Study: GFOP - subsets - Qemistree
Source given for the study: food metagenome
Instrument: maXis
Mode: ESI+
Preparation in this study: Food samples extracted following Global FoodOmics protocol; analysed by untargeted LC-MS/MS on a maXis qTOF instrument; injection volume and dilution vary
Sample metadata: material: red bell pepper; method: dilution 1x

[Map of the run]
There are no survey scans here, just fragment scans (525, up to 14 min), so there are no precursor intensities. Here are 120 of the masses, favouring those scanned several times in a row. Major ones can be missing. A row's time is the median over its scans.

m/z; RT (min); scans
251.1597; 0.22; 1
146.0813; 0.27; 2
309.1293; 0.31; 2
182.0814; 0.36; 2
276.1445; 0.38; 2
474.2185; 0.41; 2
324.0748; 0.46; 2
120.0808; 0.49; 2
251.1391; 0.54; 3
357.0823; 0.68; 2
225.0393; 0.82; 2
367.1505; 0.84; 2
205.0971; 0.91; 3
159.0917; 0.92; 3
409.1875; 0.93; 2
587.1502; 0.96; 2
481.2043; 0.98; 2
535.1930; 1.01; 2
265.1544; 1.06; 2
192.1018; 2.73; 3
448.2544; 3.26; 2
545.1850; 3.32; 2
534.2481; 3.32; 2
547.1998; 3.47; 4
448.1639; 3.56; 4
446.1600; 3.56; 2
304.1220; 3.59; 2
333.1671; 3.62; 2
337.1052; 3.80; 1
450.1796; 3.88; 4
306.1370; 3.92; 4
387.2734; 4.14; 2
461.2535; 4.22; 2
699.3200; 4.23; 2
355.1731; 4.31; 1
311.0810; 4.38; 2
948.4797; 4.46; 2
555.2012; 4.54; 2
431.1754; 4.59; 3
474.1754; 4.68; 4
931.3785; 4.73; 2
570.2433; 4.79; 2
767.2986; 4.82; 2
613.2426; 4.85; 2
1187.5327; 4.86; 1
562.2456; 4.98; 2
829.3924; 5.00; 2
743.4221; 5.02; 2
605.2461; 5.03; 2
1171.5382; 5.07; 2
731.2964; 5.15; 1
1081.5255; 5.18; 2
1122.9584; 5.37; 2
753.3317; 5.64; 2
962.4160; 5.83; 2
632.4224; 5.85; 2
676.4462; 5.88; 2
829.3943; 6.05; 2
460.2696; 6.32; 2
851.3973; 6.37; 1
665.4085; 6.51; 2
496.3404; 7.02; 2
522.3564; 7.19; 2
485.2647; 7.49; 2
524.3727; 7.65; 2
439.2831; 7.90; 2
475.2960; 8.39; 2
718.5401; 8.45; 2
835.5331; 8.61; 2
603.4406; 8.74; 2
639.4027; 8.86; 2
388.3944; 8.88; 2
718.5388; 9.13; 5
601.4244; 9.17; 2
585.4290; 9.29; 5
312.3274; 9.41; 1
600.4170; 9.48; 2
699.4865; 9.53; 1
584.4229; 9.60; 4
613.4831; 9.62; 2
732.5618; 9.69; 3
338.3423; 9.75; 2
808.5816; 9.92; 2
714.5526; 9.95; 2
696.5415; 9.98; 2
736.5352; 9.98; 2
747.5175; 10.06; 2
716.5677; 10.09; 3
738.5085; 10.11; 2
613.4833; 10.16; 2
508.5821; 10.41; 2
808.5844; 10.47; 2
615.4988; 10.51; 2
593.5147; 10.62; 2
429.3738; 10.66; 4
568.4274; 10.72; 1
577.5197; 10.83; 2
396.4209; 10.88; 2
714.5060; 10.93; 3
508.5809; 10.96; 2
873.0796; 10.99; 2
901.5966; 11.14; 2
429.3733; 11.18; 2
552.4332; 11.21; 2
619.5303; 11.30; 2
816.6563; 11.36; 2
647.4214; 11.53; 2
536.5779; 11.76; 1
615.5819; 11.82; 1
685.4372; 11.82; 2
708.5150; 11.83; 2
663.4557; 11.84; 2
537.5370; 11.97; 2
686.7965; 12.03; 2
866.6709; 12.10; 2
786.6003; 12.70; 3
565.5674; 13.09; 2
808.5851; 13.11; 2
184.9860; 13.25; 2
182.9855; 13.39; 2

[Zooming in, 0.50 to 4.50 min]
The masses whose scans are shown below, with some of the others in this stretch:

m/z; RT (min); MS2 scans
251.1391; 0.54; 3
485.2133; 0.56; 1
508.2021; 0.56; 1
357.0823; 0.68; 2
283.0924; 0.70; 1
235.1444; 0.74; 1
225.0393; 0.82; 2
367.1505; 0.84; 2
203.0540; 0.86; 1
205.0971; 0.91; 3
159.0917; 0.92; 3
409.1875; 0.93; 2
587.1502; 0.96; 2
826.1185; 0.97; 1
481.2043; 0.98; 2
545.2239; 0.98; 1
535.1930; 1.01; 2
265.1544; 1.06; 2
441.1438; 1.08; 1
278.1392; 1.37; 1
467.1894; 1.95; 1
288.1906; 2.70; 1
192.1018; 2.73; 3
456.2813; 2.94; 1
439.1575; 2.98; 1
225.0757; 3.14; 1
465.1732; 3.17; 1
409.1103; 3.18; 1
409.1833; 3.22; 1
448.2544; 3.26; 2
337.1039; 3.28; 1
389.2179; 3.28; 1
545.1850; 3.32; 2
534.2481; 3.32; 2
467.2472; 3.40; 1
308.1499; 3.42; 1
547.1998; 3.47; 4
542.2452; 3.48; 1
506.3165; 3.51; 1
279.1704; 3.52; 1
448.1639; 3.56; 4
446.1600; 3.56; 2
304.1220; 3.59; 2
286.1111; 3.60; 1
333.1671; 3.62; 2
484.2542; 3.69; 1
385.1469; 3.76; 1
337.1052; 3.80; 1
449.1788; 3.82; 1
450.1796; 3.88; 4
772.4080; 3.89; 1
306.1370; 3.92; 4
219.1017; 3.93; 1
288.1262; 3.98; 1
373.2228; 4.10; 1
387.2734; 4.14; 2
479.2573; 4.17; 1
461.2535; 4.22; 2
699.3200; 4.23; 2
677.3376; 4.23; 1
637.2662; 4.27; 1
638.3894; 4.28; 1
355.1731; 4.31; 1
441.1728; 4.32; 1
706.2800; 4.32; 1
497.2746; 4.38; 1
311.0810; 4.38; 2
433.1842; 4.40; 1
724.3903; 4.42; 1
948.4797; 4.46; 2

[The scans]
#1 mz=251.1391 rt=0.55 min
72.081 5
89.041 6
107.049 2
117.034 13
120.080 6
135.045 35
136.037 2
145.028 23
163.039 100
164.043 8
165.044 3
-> [M+H]+ of C13H18N2O3, probably Caffeoyl putrescin, NCCCCNC(=O)C=Cc1ccc(O)c(O)c1. Estimated probability 0.88.
Candidates for C13H18N2O3 [M+H]+, with the chance of each: Caffeoyl putrescin, NCCCCNC(=O)C=Cc1ccc(O)c(O)c1 (0.88); other (0.12)
Assigned peaks: 163.039 C9H7O3+ caffeoyl acylium; 135.045 C8H7O2+ from *C=Cc1ccc(O)c(O)c1; 120.080 C8H10N+; 117.034 C8H5O+; 72.081 C4H10N+ from *CCCCN

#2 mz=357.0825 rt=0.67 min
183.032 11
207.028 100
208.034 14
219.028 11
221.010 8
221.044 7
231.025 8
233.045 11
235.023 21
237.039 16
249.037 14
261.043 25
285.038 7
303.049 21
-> Tentative formulas, best first: C12H19N2NaO7P+ 0.60. The first would be C12H19N2O7P as [M+Na]+. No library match.

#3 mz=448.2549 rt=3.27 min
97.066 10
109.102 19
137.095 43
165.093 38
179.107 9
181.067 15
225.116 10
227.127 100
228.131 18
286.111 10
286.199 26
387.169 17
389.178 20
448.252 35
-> Formula: undetermined. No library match.

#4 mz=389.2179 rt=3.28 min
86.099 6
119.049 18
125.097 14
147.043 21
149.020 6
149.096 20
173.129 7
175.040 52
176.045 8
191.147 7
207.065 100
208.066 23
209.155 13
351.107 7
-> Best ion formula, uncertain: C19H33O8+. This ion alone may not settle the call. Estimated probability 0.59.
Assigned peaks: 207.065 C11H11O4+; 175.040 C10H7O3+; 149.096 C10H13O+; 125.097 C8H13O+; 119.049 C8H7O+

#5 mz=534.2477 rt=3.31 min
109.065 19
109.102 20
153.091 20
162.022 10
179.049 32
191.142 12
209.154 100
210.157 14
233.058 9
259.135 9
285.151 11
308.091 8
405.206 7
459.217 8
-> C23H40N3O9S+; most likely C23H39N3O9S as [M+H]+. No structure assigned. Estimated probability 0.87. Class: Carboxylic acids and derivatives.
Assigned peaks: 459.217 C21H35N2O7S+ loss of C2H5NO2; 405.206 C18H33N2O6S+; 308.091 C10H18N3O6S+; 285.151 C15H25O3S+; 209.154 C13H21O2+; 191.142 C13H19O+; 162.022 C5H8NO3S+; 153.091 C9H13O2+; 109.102 C8H13+; 109.065 C7H9O+

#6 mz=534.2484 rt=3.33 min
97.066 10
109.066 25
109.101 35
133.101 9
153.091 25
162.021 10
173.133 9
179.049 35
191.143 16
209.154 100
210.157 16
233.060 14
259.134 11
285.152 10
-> C23H40N3O9S+; most likely C23H39N3O9S as [M+H]+. No structure assigned. Estimated probability 0.87. Class: Carboxylic acids and derivatives.
Assigned peaks: 285.152 C15H25O3S+; 209.154 C13H21O2+; 191.143 C13H19O+; 173.133 C13H17+; 153.091 C9H13O2+; 133.101 C10H13+; 109.101 C8H13+; 109.066 C7H9O+; 97.066 C6H9O+

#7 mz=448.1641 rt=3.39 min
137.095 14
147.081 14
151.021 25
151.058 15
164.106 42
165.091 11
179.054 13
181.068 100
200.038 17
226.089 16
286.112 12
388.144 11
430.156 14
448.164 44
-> Neutral losses: C2H4O2 to 388.144, C6H10O5 to 286.112. Formula: undetermined. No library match.

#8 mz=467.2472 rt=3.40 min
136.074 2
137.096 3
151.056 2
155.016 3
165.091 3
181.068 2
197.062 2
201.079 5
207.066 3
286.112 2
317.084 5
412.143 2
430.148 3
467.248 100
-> C20H36N4NaO7+; most likely C20H36N4O7 as [M+Na]+. No structure assigned. This ion alone may not settle the call. Estimated probability 0.72.
Assigned peaks: 467.248 C20H36N4NaO7+ precursor; 207.066 C12H7N4+; 201.079 C12H11NO2+•; 165.091 C10H13O2+; 137.096 C9H13O+

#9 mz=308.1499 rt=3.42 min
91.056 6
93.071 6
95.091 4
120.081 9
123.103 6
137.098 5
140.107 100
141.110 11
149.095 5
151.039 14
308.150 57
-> Tentative formulas, best first: C16H22NO5+ 0.65. Assuming C16H22NO5+: peaks explained: 151.039 C8H7O3+, 140.107 C8H14NO+, 120.081 C8H10N+. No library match.

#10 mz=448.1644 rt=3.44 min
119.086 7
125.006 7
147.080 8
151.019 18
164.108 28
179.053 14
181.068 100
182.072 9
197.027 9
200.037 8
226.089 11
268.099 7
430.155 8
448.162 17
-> Fragments with one fitting formula: 164.108 C10H14NO+, 119.086 C9H11+. Formula: undetermined. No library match.

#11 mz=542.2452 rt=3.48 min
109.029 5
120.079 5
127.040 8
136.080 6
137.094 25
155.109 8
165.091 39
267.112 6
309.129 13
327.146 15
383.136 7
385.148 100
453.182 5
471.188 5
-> Ion formula C22H40NO14+; adduct and structure open. This ion alone may not settle the call. Much of the strong signal is not assigned to this ion.

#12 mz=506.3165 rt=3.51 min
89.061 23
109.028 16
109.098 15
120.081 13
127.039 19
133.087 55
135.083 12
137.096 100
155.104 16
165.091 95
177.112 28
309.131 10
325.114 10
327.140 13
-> Fragments with one fitting formula: 137.096 C9H13O+, 133.087 C6H13O3+, 120.081 C8H10N+. Possible markers: 133.087 (polyethylene glycol unit). Formula: undetermined. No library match.

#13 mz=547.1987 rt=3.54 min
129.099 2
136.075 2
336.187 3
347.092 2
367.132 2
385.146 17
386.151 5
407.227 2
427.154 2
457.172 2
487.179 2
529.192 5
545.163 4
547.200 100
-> Best ion formula, uncertain: C22H36NaO14+. This scan alone may not settle the call. Estimated probability 0.78.
Assigned peaks: 547.200 C22H36NaO14+ precursor; 529.192 C22H34NaO13+ loss of H2O; 487.179 C20H32NaO12+ loss of C2H4O2; 457.172 C21H29O11+; 385.146 C16H26NaO9+

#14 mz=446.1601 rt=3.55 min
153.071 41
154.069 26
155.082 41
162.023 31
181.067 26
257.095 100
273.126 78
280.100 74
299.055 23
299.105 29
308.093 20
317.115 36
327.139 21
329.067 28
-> Fragments with one fitting formula: 155.082 C7H11N2O2+, 153.071 C12H9+. Tentative formulas, best first: C18H28N3O8S+ 0.25. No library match.

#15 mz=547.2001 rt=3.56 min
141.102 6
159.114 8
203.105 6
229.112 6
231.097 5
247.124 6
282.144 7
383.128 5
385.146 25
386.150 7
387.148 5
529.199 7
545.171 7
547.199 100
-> Neutral losses: C6H10O5 to 385.146. Formula: undetermined. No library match.

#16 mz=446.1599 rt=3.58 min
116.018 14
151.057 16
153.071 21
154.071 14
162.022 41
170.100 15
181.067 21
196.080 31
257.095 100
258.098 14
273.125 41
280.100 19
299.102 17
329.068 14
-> Formula: undetermined. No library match.

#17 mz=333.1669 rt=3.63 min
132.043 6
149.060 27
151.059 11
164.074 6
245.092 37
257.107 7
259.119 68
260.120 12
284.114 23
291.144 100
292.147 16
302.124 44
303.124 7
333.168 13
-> C15H21N6O3+; most likely C15H20N6O3 as [M+H]+. No structure assigned. Estimated probability 0.70.
Assigned peaks: 333.168 C15H21N6O3+ precursor; 302.124 C14H16N5O3+ loss of CH5N; 291.144 C14H19N4O3+ loss of CH2N2; 284.114 C14H14N5O2+; 259.119 C13H15N4O2+ loss of C2H6N2O; 245.092 C13H13N2O3+ loss of C2H8N4; 149.060 C9H9O2+

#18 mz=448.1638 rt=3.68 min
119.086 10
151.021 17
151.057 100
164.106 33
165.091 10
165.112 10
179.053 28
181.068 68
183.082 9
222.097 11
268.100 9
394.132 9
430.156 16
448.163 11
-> Fragments with one fitting formula: 119.086 C9H11+. Formula: undetermined. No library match.

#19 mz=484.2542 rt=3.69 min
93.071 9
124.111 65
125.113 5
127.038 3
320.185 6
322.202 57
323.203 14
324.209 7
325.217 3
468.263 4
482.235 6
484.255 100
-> C24H38NO9+; most likely C24H37NO9 as [M+H]+. No structure assigned. Estimated probability 0.83.
Assigned peaks: 484.255 C24H38NO9+ precursor; 325.217 C22H29O2+; 322.202 C18H28NO4+; 320.185 C18H26NO4+; 124.111 C8H14N+; 93.071 C7H9+

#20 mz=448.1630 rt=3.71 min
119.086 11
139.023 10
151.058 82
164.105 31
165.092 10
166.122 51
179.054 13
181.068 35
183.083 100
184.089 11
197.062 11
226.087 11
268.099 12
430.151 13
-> Neutral losses: H2O to 430.151, C6H12O6 to 268.099. Fragments with one fitting formula: 119.086 C9H11+. Formula: undetermined. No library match.

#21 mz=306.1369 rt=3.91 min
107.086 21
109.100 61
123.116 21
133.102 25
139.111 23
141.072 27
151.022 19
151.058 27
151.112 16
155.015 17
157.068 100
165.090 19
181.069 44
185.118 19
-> C13H24NO5S+; most likely C13H23NO5S as [M+H]+. No structure assigned. Estimated probability 0.83. Class: Carboxylic acids and derivatives. This scan alone may not settle the call.
Candidates for C13H23NO5S [M+H]+, with the chance of each: CCCCCC(=O)CC(CC(=O)O)SCC(N)C(=O)O (in silico) (0.15); other (0.85)
Assigned peaks: 185.118 C10H17O3+; 181.069 C10H13OS+; 165.090 C10H13O2+; 157.068 C8H13OS+; 151.112 C10H15O+; 151.058 C9H11S+; 151.022 C8H7OS+; 139.111 C9H15O+; 133.102 C10H13+; 107.086 C8H11+

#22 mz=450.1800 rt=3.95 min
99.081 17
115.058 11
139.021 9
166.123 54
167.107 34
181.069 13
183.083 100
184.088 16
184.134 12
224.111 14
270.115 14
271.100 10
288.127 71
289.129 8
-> Neutral losses: C6H10O5 to 288.127, C6H12O6 to 270.115. Tentative formulas, best first: C19H32NO9S+ 0.83. The first would be C19H28O9S as [M+NH4]+. Assuming C19H32NO9S+: assigned product ions: 288.127 C13H22NO4S+, 271.100 C13H19O4S+, 270.115 C13H20NO3S+, 224.111 C12H18NOS+, 183.083 C10H15OS+, 181.069 C10H13OS+, 167.107 C10H15O2+, 166.123 C10H16NO+, 139.021 C7H7OS+, 115.058 C6H11S+, 99.081 C6H11O+. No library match.

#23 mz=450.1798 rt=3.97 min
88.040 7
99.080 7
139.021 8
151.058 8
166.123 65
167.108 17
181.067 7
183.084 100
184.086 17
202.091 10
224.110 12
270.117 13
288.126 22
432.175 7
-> Neutral losses: C6H10O5 to 288.126, C6H12O6 to 270.117. Fragments with one fitting formula: 166.123 C10H16NO+, 88.040 C3H6NO2+. Formula: undetermined. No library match.

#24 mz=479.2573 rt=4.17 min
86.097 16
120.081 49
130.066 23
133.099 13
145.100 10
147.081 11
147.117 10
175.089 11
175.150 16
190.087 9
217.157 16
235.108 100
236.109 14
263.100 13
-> Fragments with one fitting formula: 147.117 C11H15+, 120.081 C8H10N+. Possible markers: 120.081 (phenylalanine immonium). Formula: undetermined. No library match.

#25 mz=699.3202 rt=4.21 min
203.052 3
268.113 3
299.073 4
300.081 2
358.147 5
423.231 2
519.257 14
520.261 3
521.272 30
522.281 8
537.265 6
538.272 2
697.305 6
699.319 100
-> Neutral losses: C6H10O5 to 537.265, C6H12O6 to 519.257. Formula: undetermined. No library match.

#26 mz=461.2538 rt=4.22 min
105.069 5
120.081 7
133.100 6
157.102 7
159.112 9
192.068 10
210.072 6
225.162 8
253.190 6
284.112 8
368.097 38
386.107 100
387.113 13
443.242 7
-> Fragments with one fitting formula: 157.102 C12H13+, 120.081 C8H10N+. Formula: undetermined. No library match.

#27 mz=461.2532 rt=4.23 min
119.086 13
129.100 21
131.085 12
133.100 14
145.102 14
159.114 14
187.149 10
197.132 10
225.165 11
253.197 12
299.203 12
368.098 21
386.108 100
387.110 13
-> Fragments with one fitting formula: 145.102 C11H13+, 119.086 C9H11+. Formula: undetermined. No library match.

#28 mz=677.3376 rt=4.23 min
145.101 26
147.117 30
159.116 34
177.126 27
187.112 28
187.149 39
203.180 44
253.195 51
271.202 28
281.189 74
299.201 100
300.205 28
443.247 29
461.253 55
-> Best ion formula, uncertain: C32H53O15+. This scan alone may not settle the call. Estimated probability 0.77.
Assigned peaks: 299.201 C20H27O2+; 253.195 C19H25+; 203.180 C15H23+; 187.149 C14H19+; 187.112 C13H15O+; 159.116 C12H15+; 147.117 C11H15+; 145.101 C11H13+

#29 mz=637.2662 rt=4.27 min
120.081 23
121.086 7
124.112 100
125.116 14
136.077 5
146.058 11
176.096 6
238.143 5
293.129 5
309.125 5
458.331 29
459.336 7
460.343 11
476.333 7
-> Fragments with one fitting formula: 136.077 C8H10NO+, 124.112 C8H14N+, 120.081 C8H10N+. Possible markers: 120.081 (phenylalanine immonium). Formula: undetermined. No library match.

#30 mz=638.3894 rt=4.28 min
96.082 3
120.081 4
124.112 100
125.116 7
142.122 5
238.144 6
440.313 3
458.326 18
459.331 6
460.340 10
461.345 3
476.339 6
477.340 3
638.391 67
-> Neutral losses: C6H12O6 to 458.326. Fragments with one fitting formula: 124.112 C8H14N+. Formula: undetermined. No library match.

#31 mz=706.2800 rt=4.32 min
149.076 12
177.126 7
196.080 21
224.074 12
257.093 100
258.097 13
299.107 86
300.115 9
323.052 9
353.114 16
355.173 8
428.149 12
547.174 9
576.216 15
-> Tentative formulas, best first: C37H44N3O9S+ 0.11. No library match.

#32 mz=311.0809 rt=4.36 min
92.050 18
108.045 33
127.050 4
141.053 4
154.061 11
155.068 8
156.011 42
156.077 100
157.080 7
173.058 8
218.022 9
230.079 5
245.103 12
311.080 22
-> [M+H]+ of C12H14N4O4S, probably Sulfadimethoxine, COc1cc(NS(=O)(=O)c2ccc(N)cc2)nc(OC)n1. Estimated probability 0.79. Class: Benzene and substituted derivatives.
Candidates for C12H14N4O4S [M+H]+, with the chance of each: Sulfadimethoxine, COc1cc(NS(=O)(=O)c2ccc(N)cc2)nc(OC)n1 (0.79); sulphamoprine, COc1cc(OC)nc(NS(=O)(=O)c2ccc(N)cc2)n1 (0.09); Sulfadoxine, COc1ncnc(NS(=O)(=O)c2ccc(N)cc2)c1OC (0.05); other (0.07)
Assigned peaks: 311.080 C12H15N4O4S+ precursor; 245.103 C12H13N4O2+ loss of H2O2S; 218.022 C6H8N3O4S+ from *S(=O)(=O)Nc1cc(OC)nc(OC)n1; 156.077 C6H10N3O2+ from *Nc1cc(OC)nc(OC)n1; 156.011 C6H6NO2S+ from *S(=O)(=O)c1ccc(N)cc1; 154.061 C6H8N3O2+ from *Nc1cc(OC)nc(OC)n1; 108.045 C6H6NO+; 92.050 C6H6N+ from *c1ccc(N)cc1

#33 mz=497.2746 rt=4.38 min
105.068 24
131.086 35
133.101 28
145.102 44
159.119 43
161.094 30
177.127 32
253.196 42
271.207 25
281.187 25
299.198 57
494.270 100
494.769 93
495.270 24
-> Best ion formula, uncertain: C26H41O9+. Much of the strong signal is not assigned to this ion.

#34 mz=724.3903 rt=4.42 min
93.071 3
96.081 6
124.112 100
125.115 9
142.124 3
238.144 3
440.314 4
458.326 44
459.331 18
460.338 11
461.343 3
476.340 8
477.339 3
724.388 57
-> Best ion formula, uncertain: C37H58NO13+. Estimated probability 0.58.
Assigned peaks: 724.388 C37H58NO13+ precursor; 476.340 C28H46NO5+; 458.326 C28H44NO4+; 124.112 C8H14N+; 96.081 C6H10N+

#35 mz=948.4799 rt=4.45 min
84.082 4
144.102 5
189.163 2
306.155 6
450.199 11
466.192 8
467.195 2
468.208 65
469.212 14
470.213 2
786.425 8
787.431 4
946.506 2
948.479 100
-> Neutral losses: C6H10O5 to 786.425. Fragments with one fitting formula: 144.102 C7H14NO2+. Formula: undetermined. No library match.

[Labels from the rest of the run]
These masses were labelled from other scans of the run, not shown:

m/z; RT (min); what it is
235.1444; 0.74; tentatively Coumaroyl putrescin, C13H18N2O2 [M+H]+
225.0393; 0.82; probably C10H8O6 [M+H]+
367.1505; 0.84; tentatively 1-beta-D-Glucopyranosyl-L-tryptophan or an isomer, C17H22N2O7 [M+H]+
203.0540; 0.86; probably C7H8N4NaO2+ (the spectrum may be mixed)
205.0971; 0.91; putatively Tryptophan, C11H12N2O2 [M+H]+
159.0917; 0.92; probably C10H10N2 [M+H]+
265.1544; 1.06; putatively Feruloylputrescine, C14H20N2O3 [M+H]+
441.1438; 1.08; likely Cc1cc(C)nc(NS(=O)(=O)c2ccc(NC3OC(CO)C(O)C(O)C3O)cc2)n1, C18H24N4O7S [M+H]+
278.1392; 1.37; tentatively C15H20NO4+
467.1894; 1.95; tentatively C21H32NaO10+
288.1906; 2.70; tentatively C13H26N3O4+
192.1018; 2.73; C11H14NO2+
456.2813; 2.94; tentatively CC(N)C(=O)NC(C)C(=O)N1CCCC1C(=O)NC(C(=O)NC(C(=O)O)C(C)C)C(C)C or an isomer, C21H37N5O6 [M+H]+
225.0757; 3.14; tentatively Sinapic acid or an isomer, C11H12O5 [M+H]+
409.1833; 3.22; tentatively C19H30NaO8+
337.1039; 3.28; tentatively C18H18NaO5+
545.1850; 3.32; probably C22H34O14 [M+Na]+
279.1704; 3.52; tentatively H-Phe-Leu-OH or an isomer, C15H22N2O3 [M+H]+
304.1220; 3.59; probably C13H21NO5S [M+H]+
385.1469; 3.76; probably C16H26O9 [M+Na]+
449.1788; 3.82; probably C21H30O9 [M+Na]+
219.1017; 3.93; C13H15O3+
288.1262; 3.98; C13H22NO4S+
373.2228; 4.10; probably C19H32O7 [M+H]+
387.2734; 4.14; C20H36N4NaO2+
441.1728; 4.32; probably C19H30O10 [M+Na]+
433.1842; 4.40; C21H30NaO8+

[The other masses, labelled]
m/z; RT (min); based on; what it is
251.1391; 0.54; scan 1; likely Caffeoyl putrescin, C13H18N2O3 [M+H]+
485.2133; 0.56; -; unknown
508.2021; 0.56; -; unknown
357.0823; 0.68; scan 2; unknown
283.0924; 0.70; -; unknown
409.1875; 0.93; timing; probably [2M+H]+ of the molecule that gives 205.0971 (putatively Tryptophan)
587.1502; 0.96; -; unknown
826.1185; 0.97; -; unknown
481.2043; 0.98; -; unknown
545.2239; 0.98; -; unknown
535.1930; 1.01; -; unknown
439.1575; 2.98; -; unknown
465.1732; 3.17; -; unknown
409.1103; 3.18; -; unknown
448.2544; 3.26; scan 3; unknown
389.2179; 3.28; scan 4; tentatively C19H33O8+
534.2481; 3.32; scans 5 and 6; probably C23H39N3O9S [M+H]+
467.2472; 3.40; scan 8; probably C20H36N4O7 [M+Na]+
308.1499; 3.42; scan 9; unknown
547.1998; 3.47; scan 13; tentatively C22H36NaO14+
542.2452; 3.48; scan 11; probably C22H40NO14+ (the spectrum may be mixed)
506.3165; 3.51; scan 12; unknown
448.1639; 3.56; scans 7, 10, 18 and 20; unknown
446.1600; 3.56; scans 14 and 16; unknown
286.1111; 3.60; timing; probably [M+H-H2O]+ of the molecule that gives 304.1220 (C13H21NO5S)
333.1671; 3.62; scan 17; probably C15H20N6O3 [M+H]+
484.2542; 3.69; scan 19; probably C24H37NO9 [M+H]+
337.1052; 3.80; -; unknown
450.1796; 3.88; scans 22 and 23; unknown
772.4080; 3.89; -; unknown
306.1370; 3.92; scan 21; probably C13H23NO5S [M+H]+
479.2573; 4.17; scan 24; unknown
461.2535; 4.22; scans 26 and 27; unknown
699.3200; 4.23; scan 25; unknown
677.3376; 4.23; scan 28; tentatively C32H53O15+
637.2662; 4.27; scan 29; unknown
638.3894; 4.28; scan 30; unknown
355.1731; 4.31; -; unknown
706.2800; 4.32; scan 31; unknown
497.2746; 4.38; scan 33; tentatively C26H41O9+ (the spectrum may be mixed)
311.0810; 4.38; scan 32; likely Sulfadimethoxine, C12H14N4O4S [M+H]+, often an added standard
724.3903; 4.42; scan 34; tentatively C37H58NO13+
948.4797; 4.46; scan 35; unknown

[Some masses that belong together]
- At 0.91 min, 2 masses probably come from one molecule, putatively Tryptophan (C11H12N2O2): 205.0971 [M+H]+ and 409.1875 [2M+H]+.
- At 3.59 min, 2 masses probably come from one molecule, C13H21NO5S: 304.1220 [M+H]+ and 286.1111 [M+H-H2O]+.